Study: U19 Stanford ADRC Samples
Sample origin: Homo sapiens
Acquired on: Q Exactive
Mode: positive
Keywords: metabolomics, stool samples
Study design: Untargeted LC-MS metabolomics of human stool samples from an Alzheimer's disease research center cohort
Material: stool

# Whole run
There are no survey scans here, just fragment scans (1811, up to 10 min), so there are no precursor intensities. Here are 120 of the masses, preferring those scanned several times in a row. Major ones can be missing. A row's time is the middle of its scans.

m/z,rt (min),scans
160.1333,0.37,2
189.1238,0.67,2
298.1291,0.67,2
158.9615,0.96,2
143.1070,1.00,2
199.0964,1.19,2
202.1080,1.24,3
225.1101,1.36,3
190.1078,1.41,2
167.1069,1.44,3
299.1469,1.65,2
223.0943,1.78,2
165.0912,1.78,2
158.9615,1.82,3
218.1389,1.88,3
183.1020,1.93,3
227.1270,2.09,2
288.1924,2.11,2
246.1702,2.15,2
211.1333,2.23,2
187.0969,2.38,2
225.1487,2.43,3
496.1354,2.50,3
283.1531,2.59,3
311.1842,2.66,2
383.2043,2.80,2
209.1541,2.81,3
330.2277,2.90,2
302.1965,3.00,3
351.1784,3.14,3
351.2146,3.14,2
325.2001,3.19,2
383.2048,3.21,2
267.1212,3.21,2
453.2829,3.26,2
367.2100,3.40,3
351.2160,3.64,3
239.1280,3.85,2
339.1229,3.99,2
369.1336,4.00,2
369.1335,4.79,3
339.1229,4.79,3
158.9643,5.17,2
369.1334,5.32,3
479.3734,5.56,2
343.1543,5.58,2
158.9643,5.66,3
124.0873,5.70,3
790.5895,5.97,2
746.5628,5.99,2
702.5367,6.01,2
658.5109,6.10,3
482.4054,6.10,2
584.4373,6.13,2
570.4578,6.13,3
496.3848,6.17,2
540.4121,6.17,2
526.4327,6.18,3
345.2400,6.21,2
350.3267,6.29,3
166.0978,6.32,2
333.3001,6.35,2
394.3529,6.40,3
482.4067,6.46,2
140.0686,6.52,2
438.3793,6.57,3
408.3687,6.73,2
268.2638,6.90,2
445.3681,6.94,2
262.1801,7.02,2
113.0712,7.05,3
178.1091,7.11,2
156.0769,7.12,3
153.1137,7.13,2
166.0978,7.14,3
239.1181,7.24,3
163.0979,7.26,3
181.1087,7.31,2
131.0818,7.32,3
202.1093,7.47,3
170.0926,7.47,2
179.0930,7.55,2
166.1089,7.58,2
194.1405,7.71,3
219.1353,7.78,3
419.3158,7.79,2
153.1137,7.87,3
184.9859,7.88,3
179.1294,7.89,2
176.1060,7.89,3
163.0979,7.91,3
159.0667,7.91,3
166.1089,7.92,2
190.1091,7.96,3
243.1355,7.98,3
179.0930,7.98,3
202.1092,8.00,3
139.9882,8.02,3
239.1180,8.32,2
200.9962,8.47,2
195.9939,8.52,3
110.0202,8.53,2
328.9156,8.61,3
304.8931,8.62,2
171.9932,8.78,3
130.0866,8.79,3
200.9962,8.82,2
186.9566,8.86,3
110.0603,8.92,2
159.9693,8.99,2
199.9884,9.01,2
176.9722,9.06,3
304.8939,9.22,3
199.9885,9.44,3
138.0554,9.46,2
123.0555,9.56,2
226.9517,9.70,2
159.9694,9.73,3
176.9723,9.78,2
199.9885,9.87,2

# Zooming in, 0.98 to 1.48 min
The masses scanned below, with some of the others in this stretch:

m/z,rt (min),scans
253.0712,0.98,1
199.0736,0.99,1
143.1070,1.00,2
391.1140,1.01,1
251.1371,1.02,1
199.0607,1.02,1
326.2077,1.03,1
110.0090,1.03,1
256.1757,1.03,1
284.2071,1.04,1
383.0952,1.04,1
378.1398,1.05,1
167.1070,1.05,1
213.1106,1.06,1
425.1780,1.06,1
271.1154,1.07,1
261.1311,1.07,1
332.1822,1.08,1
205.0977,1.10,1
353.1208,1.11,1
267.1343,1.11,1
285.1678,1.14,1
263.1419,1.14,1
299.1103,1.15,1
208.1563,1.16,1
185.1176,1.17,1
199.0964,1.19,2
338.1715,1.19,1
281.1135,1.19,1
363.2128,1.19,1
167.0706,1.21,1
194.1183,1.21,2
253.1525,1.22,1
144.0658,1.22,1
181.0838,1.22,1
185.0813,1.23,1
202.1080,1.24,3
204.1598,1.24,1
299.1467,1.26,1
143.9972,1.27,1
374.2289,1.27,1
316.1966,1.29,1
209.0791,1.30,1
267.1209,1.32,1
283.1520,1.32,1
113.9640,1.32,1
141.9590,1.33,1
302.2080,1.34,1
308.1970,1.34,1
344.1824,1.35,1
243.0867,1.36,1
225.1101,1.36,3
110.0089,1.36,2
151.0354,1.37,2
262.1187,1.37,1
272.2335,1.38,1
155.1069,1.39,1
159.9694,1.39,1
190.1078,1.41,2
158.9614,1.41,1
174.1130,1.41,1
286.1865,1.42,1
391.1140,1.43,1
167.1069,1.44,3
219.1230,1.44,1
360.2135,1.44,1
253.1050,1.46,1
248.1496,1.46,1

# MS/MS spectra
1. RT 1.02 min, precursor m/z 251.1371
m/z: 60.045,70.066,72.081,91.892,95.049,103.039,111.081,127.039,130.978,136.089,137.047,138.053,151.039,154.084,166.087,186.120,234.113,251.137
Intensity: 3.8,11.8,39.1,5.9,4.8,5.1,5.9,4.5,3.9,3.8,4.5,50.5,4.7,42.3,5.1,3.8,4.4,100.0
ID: C11H20N2NaO3+; most likely C11H20N2O3 as [M+Na]+. No structure assigned. (p = 0.92). Class: Carboxylic acids and derivatives. This ion alone may not settle the call.
Assigned peaks: 251.137 C11H20N2NaO3+ (precursor) | 166.087 C9H12NO2+ | 154.084 C6H13NNaO2+ loss of C5H7NO | 138.053 C5H9NNaO2+ | 127.039 C6H7O3+ | 111.081 C7H11O+ | 103.039 C4H7O3+ | 95.049 C6H7O+ | 72.081 C4H10N+ | 70.066 C4H8N+ | 60.045 C2H6NO+

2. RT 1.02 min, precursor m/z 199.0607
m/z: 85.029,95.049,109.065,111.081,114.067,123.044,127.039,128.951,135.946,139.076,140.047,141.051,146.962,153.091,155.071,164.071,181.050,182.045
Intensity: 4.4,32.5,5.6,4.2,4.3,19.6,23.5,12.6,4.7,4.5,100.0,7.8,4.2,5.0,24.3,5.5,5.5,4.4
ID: The ion is C9H11O5+. (p = 1.00). Class: Benzene and substituted derivatives.
Assigned peaks: 181.050 C9H9O4+ loss of H2O | 155.071 C8H11O3+ loss of CO2 | 140.047 C7H8O3+• | 127.039 C6H7O3+ loss of C3H4O2 | 123.044 C7H7O2+ loss of C2H4O3 | 111.081 C7H11O+ loss of C2O4 | 109.065 C7H9O+ loss of C2H2O4 | 95.049 C6H7O+ | 85.029 C4H5O2+

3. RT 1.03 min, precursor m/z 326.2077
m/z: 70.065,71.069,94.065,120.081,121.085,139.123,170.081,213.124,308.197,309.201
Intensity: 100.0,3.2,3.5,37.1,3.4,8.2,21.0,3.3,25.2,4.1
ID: C16H28N3O4+; most likely C16H27N3O4 as [M+H]+. No structure assigned. (p = 0.86).
Chance of each structure for C16H27N3O4 [M+H]+: 0.18 Ile-Pro-Pro, CCC(C)C(N)C(=O)N1CCCC1C(=O)N1CCCC1C(=O)O | 0.11 Leu-Pro-Pro, CC(C)CC(N)C(=O)N1CCCC1C(=O)N1CCCC1C(=O)O | 0.03 Pro-Ile-Pro, CCC(C)C(NC(=O)C1CCCN1)C(=O)N1CCCC1C(=O)O | 0.68 not listed
Assigned peaks: 308.197 C16H26N3O3+ loss of H2O | 170.081 C8H12NO3+ | 139.123 C8H15N2+ | 120.081 C8H10N+ | 70.065 C4H8N+

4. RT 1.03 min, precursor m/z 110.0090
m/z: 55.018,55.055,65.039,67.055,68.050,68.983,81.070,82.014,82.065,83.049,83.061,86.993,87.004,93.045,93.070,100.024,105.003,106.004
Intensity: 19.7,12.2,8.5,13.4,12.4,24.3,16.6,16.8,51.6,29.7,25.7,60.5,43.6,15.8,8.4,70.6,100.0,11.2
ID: Reads as magnesium adduct ion (MgC3H4NO2+). (p = 0.79)

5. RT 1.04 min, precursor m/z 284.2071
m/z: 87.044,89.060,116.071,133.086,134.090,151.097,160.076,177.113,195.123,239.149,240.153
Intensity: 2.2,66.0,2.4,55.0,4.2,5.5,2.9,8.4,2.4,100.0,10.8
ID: [M+NH4]+ of C12H26O6; best candidate, uncertain: 3,6,9,12,15-Pentaoxaheptadecan-1-ol, CCOCCOCCOCCOCCOCCO. (p = 0.55). Class: Organooxygen compounds.
Chance of each structure for C12H26O6 [M+NH4]+: 0.55 3,6,9,12,15-Pentaoxaheptadecan-1-ol, CCOCCOCCOCCOCCOCCO | 0.45 not listed
Assigned peaks: 239.149 C10H23O6+ loss of C2H7N | 151.097 C6H15O4+ | 133.086 C6H13O3+ | 89.060 C4H9O2+

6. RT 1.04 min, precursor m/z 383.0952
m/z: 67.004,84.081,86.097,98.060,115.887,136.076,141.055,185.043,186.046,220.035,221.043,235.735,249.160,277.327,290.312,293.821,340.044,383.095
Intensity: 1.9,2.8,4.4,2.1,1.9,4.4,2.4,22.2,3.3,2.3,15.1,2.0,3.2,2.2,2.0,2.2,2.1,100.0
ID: Mass differences fit C6H10O5 to 221.043. By mass alone: 141.055 C7H9O3+, 136.076 C8H10NO+, 98.060 C5H8NO+, 86.097 C5H12N+, 84.081 C5H10N+.

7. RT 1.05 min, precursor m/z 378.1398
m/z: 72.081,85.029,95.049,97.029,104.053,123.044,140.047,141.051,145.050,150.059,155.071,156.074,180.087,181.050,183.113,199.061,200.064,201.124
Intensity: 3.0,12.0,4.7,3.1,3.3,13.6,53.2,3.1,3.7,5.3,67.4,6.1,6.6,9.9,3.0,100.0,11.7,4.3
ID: Glucosyringic acid, COc1cc(C(=O)O)cc(OC)c1OC1OC(CO)C(O)C(O)C1O or a close isomer (C15H20O10, [M+NH4]+). (p = 0.94). Class: Tannins.
Chance of each structure for C15H20O10 [M+NH4]+: 0.40 Glucosyringic acid, COc1cc(C(=O)O)cc(OC)c1OC1OC(CO)C(O)C(O)C1O | 0.12 Benzoic acid + 1O, 2MeO, O-Hex, COc1cc(C(=O)OC2OC(CO)C(O)C(O)C2O)cc(OC)c1O | 0.48 not listed
Assigned peaks: 199.061 C9H11O5+ | 181.050 C9H9O4+ | 180.087 C6H14NO5+ | 155.071 C8H11O3+ | 140.047 C7H8O3+• | 123.044 C7H7O2+ | 95.049 C6H7O+ | 85.029 C4H5O2+

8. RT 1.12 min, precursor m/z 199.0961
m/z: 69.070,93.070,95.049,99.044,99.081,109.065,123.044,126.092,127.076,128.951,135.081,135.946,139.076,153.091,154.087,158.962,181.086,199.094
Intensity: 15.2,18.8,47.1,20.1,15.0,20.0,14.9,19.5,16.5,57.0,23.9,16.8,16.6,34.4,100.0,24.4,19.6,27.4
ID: C10H15O4+; most likely C10H14O4 as [M+H]+. No structure assigned. A better scan would help confirm this. (p = 0.71).
Assigned peaks: 181.086 C10H13O3+ loss of H2O | 153.091 C9H13O2+ loss of CH2O2 | 139.076 C8H11O2+ loss of C2H4O2 | 135.081 C9H11O+ loss of CH2O2 + H2O | 127.076 C7H11O2+ loss of C3H4O2 | 123.044 C7H7O2+ loss of C3H8O2 | 109.065 C7H9O+ loss of C3H6O3 | 99.081 C6H11O+ | 99.044 C5H7O2+ | 95.049 C6H7O+ | 93.070 C7H9+ | 69.070 C5H9+

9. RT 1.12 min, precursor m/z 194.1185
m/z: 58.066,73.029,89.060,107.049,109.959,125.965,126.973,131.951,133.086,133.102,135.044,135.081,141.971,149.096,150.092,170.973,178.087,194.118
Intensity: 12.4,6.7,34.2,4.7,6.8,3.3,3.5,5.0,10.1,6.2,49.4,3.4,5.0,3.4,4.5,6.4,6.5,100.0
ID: C11H16NO2+; most likely C11H15NO2 as [M+H]+. No structure assigned. A better scan would help confirm this. (p = 0.80).
Assigned peaks: 194.118 C11H16NO2+ (precursor) | 178.087 C10H12NO2+ loss of CH4 | 150.092 C9H12NO+ loss of C2H4O | 149.096 C10H13O+ loss of CH3NO | 135.081 C9H11O+ loss of C2H5NO | 135.044 C8H7O2+ loss of C3H9N | 133.102 C10H13+ loss of CH3NO2 | 107.049 C7H7O+ loss of C4H9NO | 73.029 C3H5O2+ | 58.066 C3H8N+

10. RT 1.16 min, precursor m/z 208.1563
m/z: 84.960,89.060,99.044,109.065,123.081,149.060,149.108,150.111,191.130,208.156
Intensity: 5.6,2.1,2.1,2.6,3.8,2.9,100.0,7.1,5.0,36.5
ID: Best ion formula, uncertain: C10H18N5+. This spectrum alone may not be enough to confirm it. (p = 0.78).
Chance of each structure for C10H17N5 [M+H]+: 0.12 2-[4-(pyridin-2-ylamino)butyl]guanidine, NC(N)=NCCCCNc1ccccn1 | 0.88 not listed
Assigned peaks: 208.156 C10H18N5+ (precursor) | 191.130 C10H15N4+ loss of NH3 | 149.108 C9H13N2+ loss of CH5N3

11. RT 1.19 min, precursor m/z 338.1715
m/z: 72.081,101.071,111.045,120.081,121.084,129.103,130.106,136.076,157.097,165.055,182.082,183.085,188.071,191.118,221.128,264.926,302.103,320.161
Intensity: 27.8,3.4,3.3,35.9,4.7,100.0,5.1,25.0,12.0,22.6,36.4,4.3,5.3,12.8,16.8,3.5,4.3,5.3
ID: C16H24N3O5+; most likely C16H23N3O5 as [M+H]+. No structure assigned. (p = 0.98).
Chance of each structure for C16H23N3O5 [M+H]+: 0.19 Gly-Val-Tyr, CC(C)C(NC(=O)CN)C(=O)NC(Cc1ccc(O)cc1)C(=O)O | 0.04 Val-Gly-Tyr, CC(C)C(N)C(=O)NCC(=O)NC(Cc1ccc(O)cc1)C(=O)O | 0.77 not listed
Assigned peaks: 320.161 C16H22N3O4+ loss of H2O | 221.128 C12H17N2O2+ | 191.118 C11H15N2O+ | 188.071 C11H10NO2+ | 182.082 C9H12NO3+ | 165.055 C9H9O3+ | 157.097 C7H13N2O2+ | 136.076 C8H10NO+ | 129.103 C6H13N2O+ | 120.081 C8H10N+ | 72.081 C4H10N+

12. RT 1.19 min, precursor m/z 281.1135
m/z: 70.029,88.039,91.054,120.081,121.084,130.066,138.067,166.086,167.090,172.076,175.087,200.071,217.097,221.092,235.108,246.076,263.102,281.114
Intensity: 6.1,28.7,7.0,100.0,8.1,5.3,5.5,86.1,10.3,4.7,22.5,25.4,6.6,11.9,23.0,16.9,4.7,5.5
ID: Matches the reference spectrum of Asp-Phe. Formula C13H16N2O5, ion [M+H]+, structure NC(CC(=O)O)C(O)=NC(Cc1ccccc1)C(=O)O. Belongs to Carboxylic acids and derivatives.
Assigned peaks: 281.114 C13H17N2O5+ (precursor) | 263.102 C13H15N2O4+ loss of H2O | 246.076 C13H12NO4+ loss of H2O + NH3 | 235.108 C12H15N2O3+ loss of CH2O2 | 221.092 C11H13N2O3+ loss of C2H4O2 | 217.097 C12H13N2O2+ loss of CH2O2 + H2O | 200.071 C12H10NO2+ | 175.087 C10H11N2O+ | 172.076 C11H10NO+ | 166.086 C9H12NO2+ | 130.066 C9H8N+ | 120.081 C8H10N+ phenylalanine immonium | 91.054 C7H7+ benzyl/tropylium | 88.039 C3H6NO2+ | 70.029 C3H4NO+

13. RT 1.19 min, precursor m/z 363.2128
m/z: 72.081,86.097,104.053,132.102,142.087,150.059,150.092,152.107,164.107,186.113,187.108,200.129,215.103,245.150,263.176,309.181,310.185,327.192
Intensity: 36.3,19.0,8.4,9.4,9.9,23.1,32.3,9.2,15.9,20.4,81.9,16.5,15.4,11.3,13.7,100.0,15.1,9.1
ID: C16H31N2O7+; most likely C16H30N2O7 as [M+H]+. No structure assigned. (p = 0.75).
Assigned peaks: 327.192 C16H27N2O5+ loss of 2 H2O | 309.181 C16H25N2O4+ loss of 3 H2O | 263.176 C15H23N2O2+ | 245.150 C11H21N2O4+ | 215.103 C9H15N2O4+ | 200.129 C10H18NO3+ | 187.108 C8H15N2O3+ | 186.113 C9H16NO3+ | 164.107 C10H14NO+ | 152.107 C9H14NO+ | 150.092 C9H12NO+ | 142.087 C7H12NO2+ | 132.102 C6H14NO2+ | 86.097 C5H12N+ | 72.081 C4H10N+

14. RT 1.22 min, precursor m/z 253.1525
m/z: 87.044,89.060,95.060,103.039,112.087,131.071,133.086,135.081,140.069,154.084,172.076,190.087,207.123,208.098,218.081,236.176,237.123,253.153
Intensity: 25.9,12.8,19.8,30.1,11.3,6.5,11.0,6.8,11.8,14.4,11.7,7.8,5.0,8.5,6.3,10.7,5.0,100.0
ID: Best ion formula, uncertain: C11H22N2NaO3+. A better scan would help confirm this. (p = 0.76).
Assigned peaks: 253.153 C11H22N2NaO3+ (precursor) | 154.084 C6H13NNaO2+ loss of C5H9NO | 140.069 C5H11NNaO2+ | 135.081 C9H11O+ | 131.071 C6H11O3+ | 103.039 C4H7O3+ | 95.060 C5H7N2+ | 87.044 C4H7O2+

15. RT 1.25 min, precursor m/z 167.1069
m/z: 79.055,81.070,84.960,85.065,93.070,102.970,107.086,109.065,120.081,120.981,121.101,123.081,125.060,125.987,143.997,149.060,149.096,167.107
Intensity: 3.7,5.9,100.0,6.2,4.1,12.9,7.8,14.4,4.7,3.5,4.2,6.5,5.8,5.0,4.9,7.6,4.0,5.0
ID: C10H15O2+; most likely C10H14O2 as [M+H]+. No structure assigned. Much of the strong signal is not assigned to this ion.

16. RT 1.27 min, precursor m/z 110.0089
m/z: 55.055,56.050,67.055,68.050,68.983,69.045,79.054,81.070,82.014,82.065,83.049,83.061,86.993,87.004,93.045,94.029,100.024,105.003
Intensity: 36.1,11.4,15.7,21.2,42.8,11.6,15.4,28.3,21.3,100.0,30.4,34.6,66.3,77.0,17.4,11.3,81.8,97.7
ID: Reads as magnesium adduct ion (MgC3H4NO2+). (p = 0.79)

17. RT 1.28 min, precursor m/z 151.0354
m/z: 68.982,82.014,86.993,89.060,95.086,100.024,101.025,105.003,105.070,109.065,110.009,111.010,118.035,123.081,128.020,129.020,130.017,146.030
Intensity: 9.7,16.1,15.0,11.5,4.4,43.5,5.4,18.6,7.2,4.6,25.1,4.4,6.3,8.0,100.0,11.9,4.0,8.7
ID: Reads as magnesium adduct ion (MgC5H7N2O2+). (p = 0.79)

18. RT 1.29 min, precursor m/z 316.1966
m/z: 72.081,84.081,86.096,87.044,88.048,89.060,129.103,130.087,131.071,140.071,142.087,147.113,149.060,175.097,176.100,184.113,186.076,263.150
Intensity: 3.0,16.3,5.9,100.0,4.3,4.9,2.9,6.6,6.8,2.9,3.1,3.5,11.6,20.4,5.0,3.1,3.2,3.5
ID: Best ion formula, uncertain: C12H30NO8+. This ion alone may not settle the call. (p = 0.82).
Assigned peaks: 149.060 C9H9O2+ | 131.071 C6H11O3+ | 130.087 C6H12NO2+ | 89.060 C4H9O2+ | 87.044 C4H7O2+ | 86.096 C5H12N+ | 84.081 C5H10N+

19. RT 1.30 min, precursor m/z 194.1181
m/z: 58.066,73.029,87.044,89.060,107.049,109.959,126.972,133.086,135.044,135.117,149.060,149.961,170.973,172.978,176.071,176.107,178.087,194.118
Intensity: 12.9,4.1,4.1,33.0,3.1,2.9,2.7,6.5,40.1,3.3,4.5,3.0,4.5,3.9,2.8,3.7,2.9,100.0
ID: Best ion formula, uncertain: C11H16NO2+. (p = 0.66).
Chance of each structure for C11H16NO2 [M]+: 0.30 (3-carboxyphenyl)methyl-trimethylazanium, C[N+](C)(C)Cc1cccc(C(=O)O)c1 | 0.05 (4-carboxyphenyl)methyl-trimethylazanium, C[N+](C)(C)Cc1ccc(C(=O)O)cc1 | 0.65 not listed
Assigned peaks: 194.118 C11H16NO2+ (precursor) | 178.087 C10H12NO2+ loss of CH4 | 176.107 C11H14NO+ loss of H2O | 149.060 C9H9O2+ loss of C2H7N | 135.117 C10H15+ loss of CHNO2 | 135.044 C8H7O2+ loss of C3H9N | 107.049 C7H7O+ loss of C4H9NO | 87.044 C4H7O2+ | 73.029 C3H5O2+ | 58.066 C3H8N+

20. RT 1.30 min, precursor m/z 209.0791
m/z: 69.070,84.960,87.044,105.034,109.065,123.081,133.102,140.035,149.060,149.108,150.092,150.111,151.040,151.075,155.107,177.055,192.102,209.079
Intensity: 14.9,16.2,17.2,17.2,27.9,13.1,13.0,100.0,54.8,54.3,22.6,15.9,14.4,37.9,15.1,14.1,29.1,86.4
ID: Best ion formula, uncertain: C9H14NaO4+. This ion alone may not settle the call.

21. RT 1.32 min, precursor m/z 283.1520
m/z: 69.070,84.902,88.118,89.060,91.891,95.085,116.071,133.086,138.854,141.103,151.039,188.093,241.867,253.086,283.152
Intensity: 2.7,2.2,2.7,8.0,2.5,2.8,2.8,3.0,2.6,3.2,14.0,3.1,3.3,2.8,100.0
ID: By mass alone: 141.103 C7H13N2O+, 133.086 C6H13O3+, 116.071 C5H10NO2+, 95.085 C7H11+, 89.060 C4H9O2+, 69.070 C5H9+.

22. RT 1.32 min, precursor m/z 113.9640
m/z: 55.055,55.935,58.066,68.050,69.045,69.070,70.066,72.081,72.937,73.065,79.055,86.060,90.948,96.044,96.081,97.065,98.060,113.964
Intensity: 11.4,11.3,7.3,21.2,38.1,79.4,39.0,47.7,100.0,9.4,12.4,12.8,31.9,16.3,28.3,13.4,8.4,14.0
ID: Reads as iron adduct ion (FeC2H4NO+). (p = 0.97)

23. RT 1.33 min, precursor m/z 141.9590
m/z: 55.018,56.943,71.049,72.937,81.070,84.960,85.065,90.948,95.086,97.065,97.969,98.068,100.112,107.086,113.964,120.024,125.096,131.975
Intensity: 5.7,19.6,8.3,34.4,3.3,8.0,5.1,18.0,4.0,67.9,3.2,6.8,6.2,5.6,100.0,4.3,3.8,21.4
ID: Reads as iron adduct ion (FeC3H4NO2+). (p = 0.97)

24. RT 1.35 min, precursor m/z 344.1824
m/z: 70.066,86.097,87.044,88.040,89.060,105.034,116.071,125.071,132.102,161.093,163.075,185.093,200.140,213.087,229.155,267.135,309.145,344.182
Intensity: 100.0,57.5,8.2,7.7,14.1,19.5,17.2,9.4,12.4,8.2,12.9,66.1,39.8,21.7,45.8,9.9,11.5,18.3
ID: [M+H]+ of C15H25N3O6; a weak lead is Asp-Pro-Ile, CCC(C)C(NC(=O)C1CCCN1C(=O)C(N)CC(=O)O)C(=O)O or something close to it. (p = 0.52).
Chance of each structure for C15H25N3O6 [M+H]+: 0.24 Asp-Pro-Ile, CCC(C)C(NC(=O)C1CCCN1C(=O)C(N)CC(=O)O)C(=O)O | 0.16 Asp-Pro-Leu, CC(C)CC(NC(=O)C1CCCN1C(=O)C(N)CC(=O)O)C(=O)O | 0.60 not listed
Assigned peaks: 344.182 C15H26N3O6+ (precursor) | 309.145 C15H21N2O5+ loss of H2O + NH3 | 267.135 C13H19N2O4+ loss of C2H7NO2 | 229.155 C11H21N2O3+ | 213.087 C9H13N2O4+ | 200.140 C9H18N3O2+ | 185.093 C8H13N2O3+ | 163.075 C10H11O2+ | 161.093 C6H13N2O3+ | 132.102 C6H14NO2+ | 125.071 C6H9N2O+ | 116.071 C5H10NO2+ | 105.034 C7H5O+ | 89.060 C4H9O2+ | 88.040 C3H6NO2+ | 87.044 C4H7O2+ | 86.097 C5H12N+ | 70.066 C4H8N+

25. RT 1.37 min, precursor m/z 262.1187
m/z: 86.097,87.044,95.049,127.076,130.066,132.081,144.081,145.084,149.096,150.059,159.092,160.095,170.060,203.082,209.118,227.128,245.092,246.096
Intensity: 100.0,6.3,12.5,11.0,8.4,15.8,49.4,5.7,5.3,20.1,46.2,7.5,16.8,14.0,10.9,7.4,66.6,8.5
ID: Likely Trp-gly, NC(Cc1c[nH]c2ccccc12)C(=O)NCC(=O)O or a close isomer (C13H15N3O3, [M+H]+). (p = 0.76). Class: Carboxylic acids and derivatives.
Assigned peaks: 245.092 C13H13N2O3+ loss of NH3 | 203.082 C11H11N2O2+ loss of C2H5NO | 170.060 C11H8NO+ loss of C2H8N2O2 | 159.092 C10H11N2+ | 149.096 C10H13O+ | 144.081 C10H10N+ | 132.081 C9H10N+ | 130.066 C9H8N+ | 127.076 C7H11O2+ | 95.049 C6H7O+ | 87.044 C4H7O2+ | 86.097 C5H12N+

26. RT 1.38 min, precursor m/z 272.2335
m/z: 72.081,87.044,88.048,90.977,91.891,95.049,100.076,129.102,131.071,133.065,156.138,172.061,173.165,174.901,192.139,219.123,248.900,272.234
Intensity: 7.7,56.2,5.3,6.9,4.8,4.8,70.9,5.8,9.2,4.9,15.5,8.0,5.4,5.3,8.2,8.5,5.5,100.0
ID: C14H30N3O2+; most likely C14H29N3O2 as [M+H]+. No structure assigned. A better scan would help confirm this. (p = 0.85).
Assigned peaks: 272.234 C14H30N3O2+ (precursor) | 173.165 C9H21N2O+ loss of C5H9NO | 156.138 C9H18NO+ | 133.065 C9H9O+ | 129.102 C6H13N2O+ | 100.076 C5H10NO+ | 95.049 C6H7O+ | 87.044 C4H7O2+ | 72.081 C4H10N+

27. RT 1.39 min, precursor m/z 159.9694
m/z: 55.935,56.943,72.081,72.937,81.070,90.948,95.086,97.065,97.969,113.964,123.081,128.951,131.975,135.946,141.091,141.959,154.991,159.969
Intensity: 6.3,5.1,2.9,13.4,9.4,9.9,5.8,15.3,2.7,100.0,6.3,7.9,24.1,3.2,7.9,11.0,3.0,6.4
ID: Reads as inorganic or metal-containing ion. (p = 0.80)

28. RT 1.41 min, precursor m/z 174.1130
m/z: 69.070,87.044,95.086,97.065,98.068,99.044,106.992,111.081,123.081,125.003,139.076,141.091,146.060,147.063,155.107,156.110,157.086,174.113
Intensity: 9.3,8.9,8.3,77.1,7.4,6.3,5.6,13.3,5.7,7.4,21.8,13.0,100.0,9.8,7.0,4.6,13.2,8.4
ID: C8H16NO3+; most likely C8H12O3 as [M+NH4]+. No structure assigned. (p = 0.77).
Assigned peaks: 174.113 C8H16NO3+ (precursor) | 157.086 C8H13O3+ loss of NH3 | 139.076 C8H11O2+ loss of H2O + NH3 | 111.081 C7H11O+ loss of CH5NO2 | 99.044 C5H7O2+ loss of C3H9NO | 97.065 C6H9O+ loss of C2H7NO2 | 95.086 C7H11+ loss of CH5NO3 | 87.044 C4H7O2+ loss of C4H9NO | 69.070 C5H9+

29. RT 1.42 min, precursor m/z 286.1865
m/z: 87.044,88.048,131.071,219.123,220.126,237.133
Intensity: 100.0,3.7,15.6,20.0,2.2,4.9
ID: C11H28NO7+; most likely C11H24O7 as [M+NH4]+. No structure assigned. (p = 0.71).
Chance of each structure for C11H24O7 [M+NH4]+: 0.15 COC(O)COCCOCCOCCOCCO | 0.85 not listed
Assigned peaks: 237.133 C10H21O6+ | 219.123 C10H19O5+ | 131.071 C6H11O3+ | 87.044 C4H7O2+

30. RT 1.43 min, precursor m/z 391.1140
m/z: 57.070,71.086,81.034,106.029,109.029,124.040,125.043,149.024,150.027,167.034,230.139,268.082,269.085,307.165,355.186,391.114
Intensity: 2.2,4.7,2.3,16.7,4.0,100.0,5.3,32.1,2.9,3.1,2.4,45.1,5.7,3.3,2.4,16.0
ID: [M+H]+ of C18H18N2O8; a weak lead is O=C(OC1C(O)C(O)C(OC(=O)c2cccnc2)C(O)C1O)c1cccnc1 or something close to it. (p = 0.52). Class: Pyridines and derivatives.
Chance of each structure for C18H18N2O8 [M+H]+: 0.13 O=C(OC1C(O)C(O)C(OC(=O)c2cccnc2)C(O)C1O)c1cccnc1 | 0.04 O=C(OCC1OC(OC(=O)c2cccnc2)C(O)C(O)C1O)c1cccnc1 (in silico) | 0.83 not listed
Assigned peaks: 391.114 C18H19N2O8+ (precursor) | 268.082 C12H14NO6+ | 149.024 C8H5O3+ | 124.040 C6H6NO2+ | 109.029 C6H5O2+ | 106.029 C6H4NO+ | 71.086 C5H11+

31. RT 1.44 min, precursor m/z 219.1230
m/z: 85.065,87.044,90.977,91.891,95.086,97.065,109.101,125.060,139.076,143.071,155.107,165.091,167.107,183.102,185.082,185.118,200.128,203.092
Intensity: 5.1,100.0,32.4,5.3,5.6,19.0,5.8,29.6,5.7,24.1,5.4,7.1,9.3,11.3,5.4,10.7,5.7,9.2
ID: C10H19O5+; most likely C10H18O5 as [M+H]+. No structure assigned. (p = 0.89).
Assigned peaks: 203.092 C9H15O5+ loss of CH4 | 185.082 C9H13O4+ | 183.102 C10H15O3+ loss of 2 H2O | 165.091 C10H13O2+ loss of 3 H2O | 155.107 C9H15O2+ loss of CH2O2 + H2O | 143.071 C7H11O3+ loss of C3H8O2 | 139.076 C8H11O2+ | 125.060 C7H9O2+ | 109.101 C8H13+ | 97.065 C6H9O+ | 95.086 C7H11+ | 87.044 C4H7O2+ | 85.065 C5H9O+

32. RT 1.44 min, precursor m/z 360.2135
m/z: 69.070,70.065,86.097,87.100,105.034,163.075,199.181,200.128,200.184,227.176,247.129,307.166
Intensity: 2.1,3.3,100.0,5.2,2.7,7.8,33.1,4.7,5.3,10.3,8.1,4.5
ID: C16H30N3O6+; most likely C16H29N3O6 as [M+H]+. No structure assigned. (p = 0.97).
Chance of each structure for C16H29N3O6 [M+H]+: 0.11 Ile-Ile-Asp, CCC(C)C(N)C(=O)NC(C(=O)NC(CC(=O)O)C(=O)O)C(C)CC | 0.09 Ile-Leu-Asp, CCC(C)C(N)C(=O)NC(CC(C)C)C(=O)NC(CC(=O)O)C(=O)O | 0.08 Leu-Ile-Asp, CCC(C)C(NC(=O)C(N)CC(C)C)C(=O)NC(CC(=O)O)C(=O)O | 0.06 Leu-Leu-Asp, CC(C)CC(N)C(=O)NC(CC(C)C)C(=O)NC(CC(=O)O)C(=O)O | 0.66 not listed
Assigned peaks: 307.166 C16H23N2O4+ loss of 2 H2O + NH3 | 247.129 C10H19N2O5+ | 227.176 C12H23N2O2+ | 200.128 C10H18NO3+ | 199.181 C11H23N2O+ | 163.075 C10H11O2+ | 86.097 C5H12N+

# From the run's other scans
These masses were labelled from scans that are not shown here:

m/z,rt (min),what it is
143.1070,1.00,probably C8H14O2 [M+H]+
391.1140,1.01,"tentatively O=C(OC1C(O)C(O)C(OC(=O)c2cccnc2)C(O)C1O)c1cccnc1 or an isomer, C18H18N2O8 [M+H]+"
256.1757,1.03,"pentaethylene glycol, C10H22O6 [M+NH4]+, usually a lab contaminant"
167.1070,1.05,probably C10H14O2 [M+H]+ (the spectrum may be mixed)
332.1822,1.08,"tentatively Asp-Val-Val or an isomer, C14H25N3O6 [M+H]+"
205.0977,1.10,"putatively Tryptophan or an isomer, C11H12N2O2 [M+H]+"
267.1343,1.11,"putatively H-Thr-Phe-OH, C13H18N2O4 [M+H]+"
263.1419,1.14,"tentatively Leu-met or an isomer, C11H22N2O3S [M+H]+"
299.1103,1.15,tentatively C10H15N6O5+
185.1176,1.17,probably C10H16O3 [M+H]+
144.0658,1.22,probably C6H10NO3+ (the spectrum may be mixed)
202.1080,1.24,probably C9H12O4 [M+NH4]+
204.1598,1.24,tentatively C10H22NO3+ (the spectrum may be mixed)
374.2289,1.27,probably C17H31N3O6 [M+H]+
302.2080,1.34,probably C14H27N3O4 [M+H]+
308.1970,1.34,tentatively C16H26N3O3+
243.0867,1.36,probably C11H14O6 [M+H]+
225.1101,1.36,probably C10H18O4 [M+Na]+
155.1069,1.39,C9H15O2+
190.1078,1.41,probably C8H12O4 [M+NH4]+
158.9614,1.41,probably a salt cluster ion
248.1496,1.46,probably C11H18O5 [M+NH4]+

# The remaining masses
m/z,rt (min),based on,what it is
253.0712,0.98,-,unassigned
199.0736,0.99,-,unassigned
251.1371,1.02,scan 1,probably C11H20N2O3 [M+Na]+
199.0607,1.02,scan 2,C9H11O5+
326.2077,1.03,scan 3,probably C16H27N3O4 [M+H]+
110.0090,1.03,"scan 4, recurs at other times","probably a magnesium adduct ion (perhaps background, or a peak's tail)"
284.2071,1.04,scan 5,"tentatively 3,6,9,12,15-Pentaoxaheptadecan-1-ol, C12H26O6 [M+NH4]+, usually a lab contaminant"
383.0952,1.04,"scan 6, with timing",probably [M+Na]+ of the molecule that gives 378.1398 (Glucosyringic acid or an isomer)
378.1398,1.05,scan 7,"Glucosyringic acid or an isomer, C15H20O10 [M+NH4]+"
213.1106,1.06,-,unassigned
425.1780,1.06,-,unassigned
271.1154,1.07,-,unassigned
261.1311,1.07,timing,"probably [M+Na]+ of the molecule that gives 256.1757 (pentaethylene glycol), usually a lab contaminant"
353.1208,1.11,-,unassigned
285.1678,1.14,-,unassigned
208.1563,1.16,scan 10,tentatively C10H18N5+
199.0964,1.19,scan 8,probably C10H14O4 [M+H]+
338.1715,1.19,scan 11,probably C16H23N3O5 [M+H]+
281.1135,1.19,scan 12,"putatively Asp-Phe, C13H16N2O5 [M+H]+"
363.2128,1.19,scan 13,probably C16H30N2O7 [M+H]+
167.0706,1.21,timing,probably [M+H-H2O]+ of the molecule that gives 202.1080 (C9H12O4)
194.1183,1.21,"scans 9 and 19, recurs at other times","probably C11H15NO2 [M+H]+ (perhaps background, or a peak's tail)"
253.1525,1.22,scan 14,tentatively C11H22N2NaO3+
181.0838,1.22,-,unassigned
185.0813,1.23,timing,probably [M+H]+ of the molecule that gives 202.1080 (C9H12O4)
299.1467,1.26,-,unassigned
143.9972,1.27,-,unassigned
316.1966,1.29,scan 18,tentatively C12H30NO8+
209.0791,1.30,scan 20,tentatively C9H14NaO4+
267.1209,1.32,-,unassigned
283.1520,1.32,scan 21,unassigned
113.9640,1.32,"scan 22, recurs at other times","probably an iron adduct ion (perhaps background, or a peak's tail)"
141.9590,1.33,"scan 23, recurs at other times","probably an iron adduct ion (perhaps background, or a peak's tail)"
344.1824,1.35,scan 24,"tentatively Asp-Pro-Ile or an isomer, C15H25N3O6 [M+H]+"
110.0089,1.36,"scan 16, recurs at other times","probably a magnesium adduct ion (perhaps background, or a peak's tail)"
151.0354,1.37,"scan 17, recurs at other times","probably a magnesium adduct ion (perhaps background, or a peak's tail)"
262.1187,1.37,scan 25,"likely Trp-gly or an isomer, C13H15N3O3 [M+H]+"
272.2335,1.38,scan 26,probably C14H29N3O2 [M+H]+
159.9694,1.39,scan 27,probably an inorganic or metal-containing ion
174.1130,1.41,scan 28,probably C8H12O3 [M+NH4]+
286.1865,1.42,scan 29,probably C11H24O7 [M+NH4]+
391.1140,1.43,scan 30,"tentatively O=C(OC1C(O)C(O)C(OC(=O)c2cccnc2)C(O)C1O)c1cccnc1 or an isomer, C18H18N2O8 [M+H]+"
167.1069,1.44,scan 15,probably C10H14O2 [M+H]+ (the spectrum may be mixed)
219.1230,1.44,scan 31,probably C10H18O5 [M+H]+
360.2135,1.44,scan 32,probably C16H29N3O6 [M+H]+
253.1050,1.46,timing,probably [M+Na]+ of the molecule that gives 248.1496 (C11H18O5)

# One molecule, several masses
- At 1.03 min, 2 masses probably come from one molecule, pentaethylene glycol (C10H22O6), usually a lab contaminant: 256.1757 [M+NH4]+ and 261.1311 [M+Na]+.
- At 1.05 min, 2 masses probably come from one molecule, Glucosyringic acid or an isomer (C15H20O10): 378.1398 [M+NH4]+ and 383.0952 [M+Na]+.
- At 1.24 min, 3 masses probably come from one molecule, C9H12O4: 202.1080 [M+NH4]+, 185.0813 [M+H]+ and 167.0706 [M+H-H2O]+.
- At 1.46 min, 2 masses probably come from one molecule, C11H18O5: 248.1496 [M+NH4]+ and 253.1050 [M+Na]+.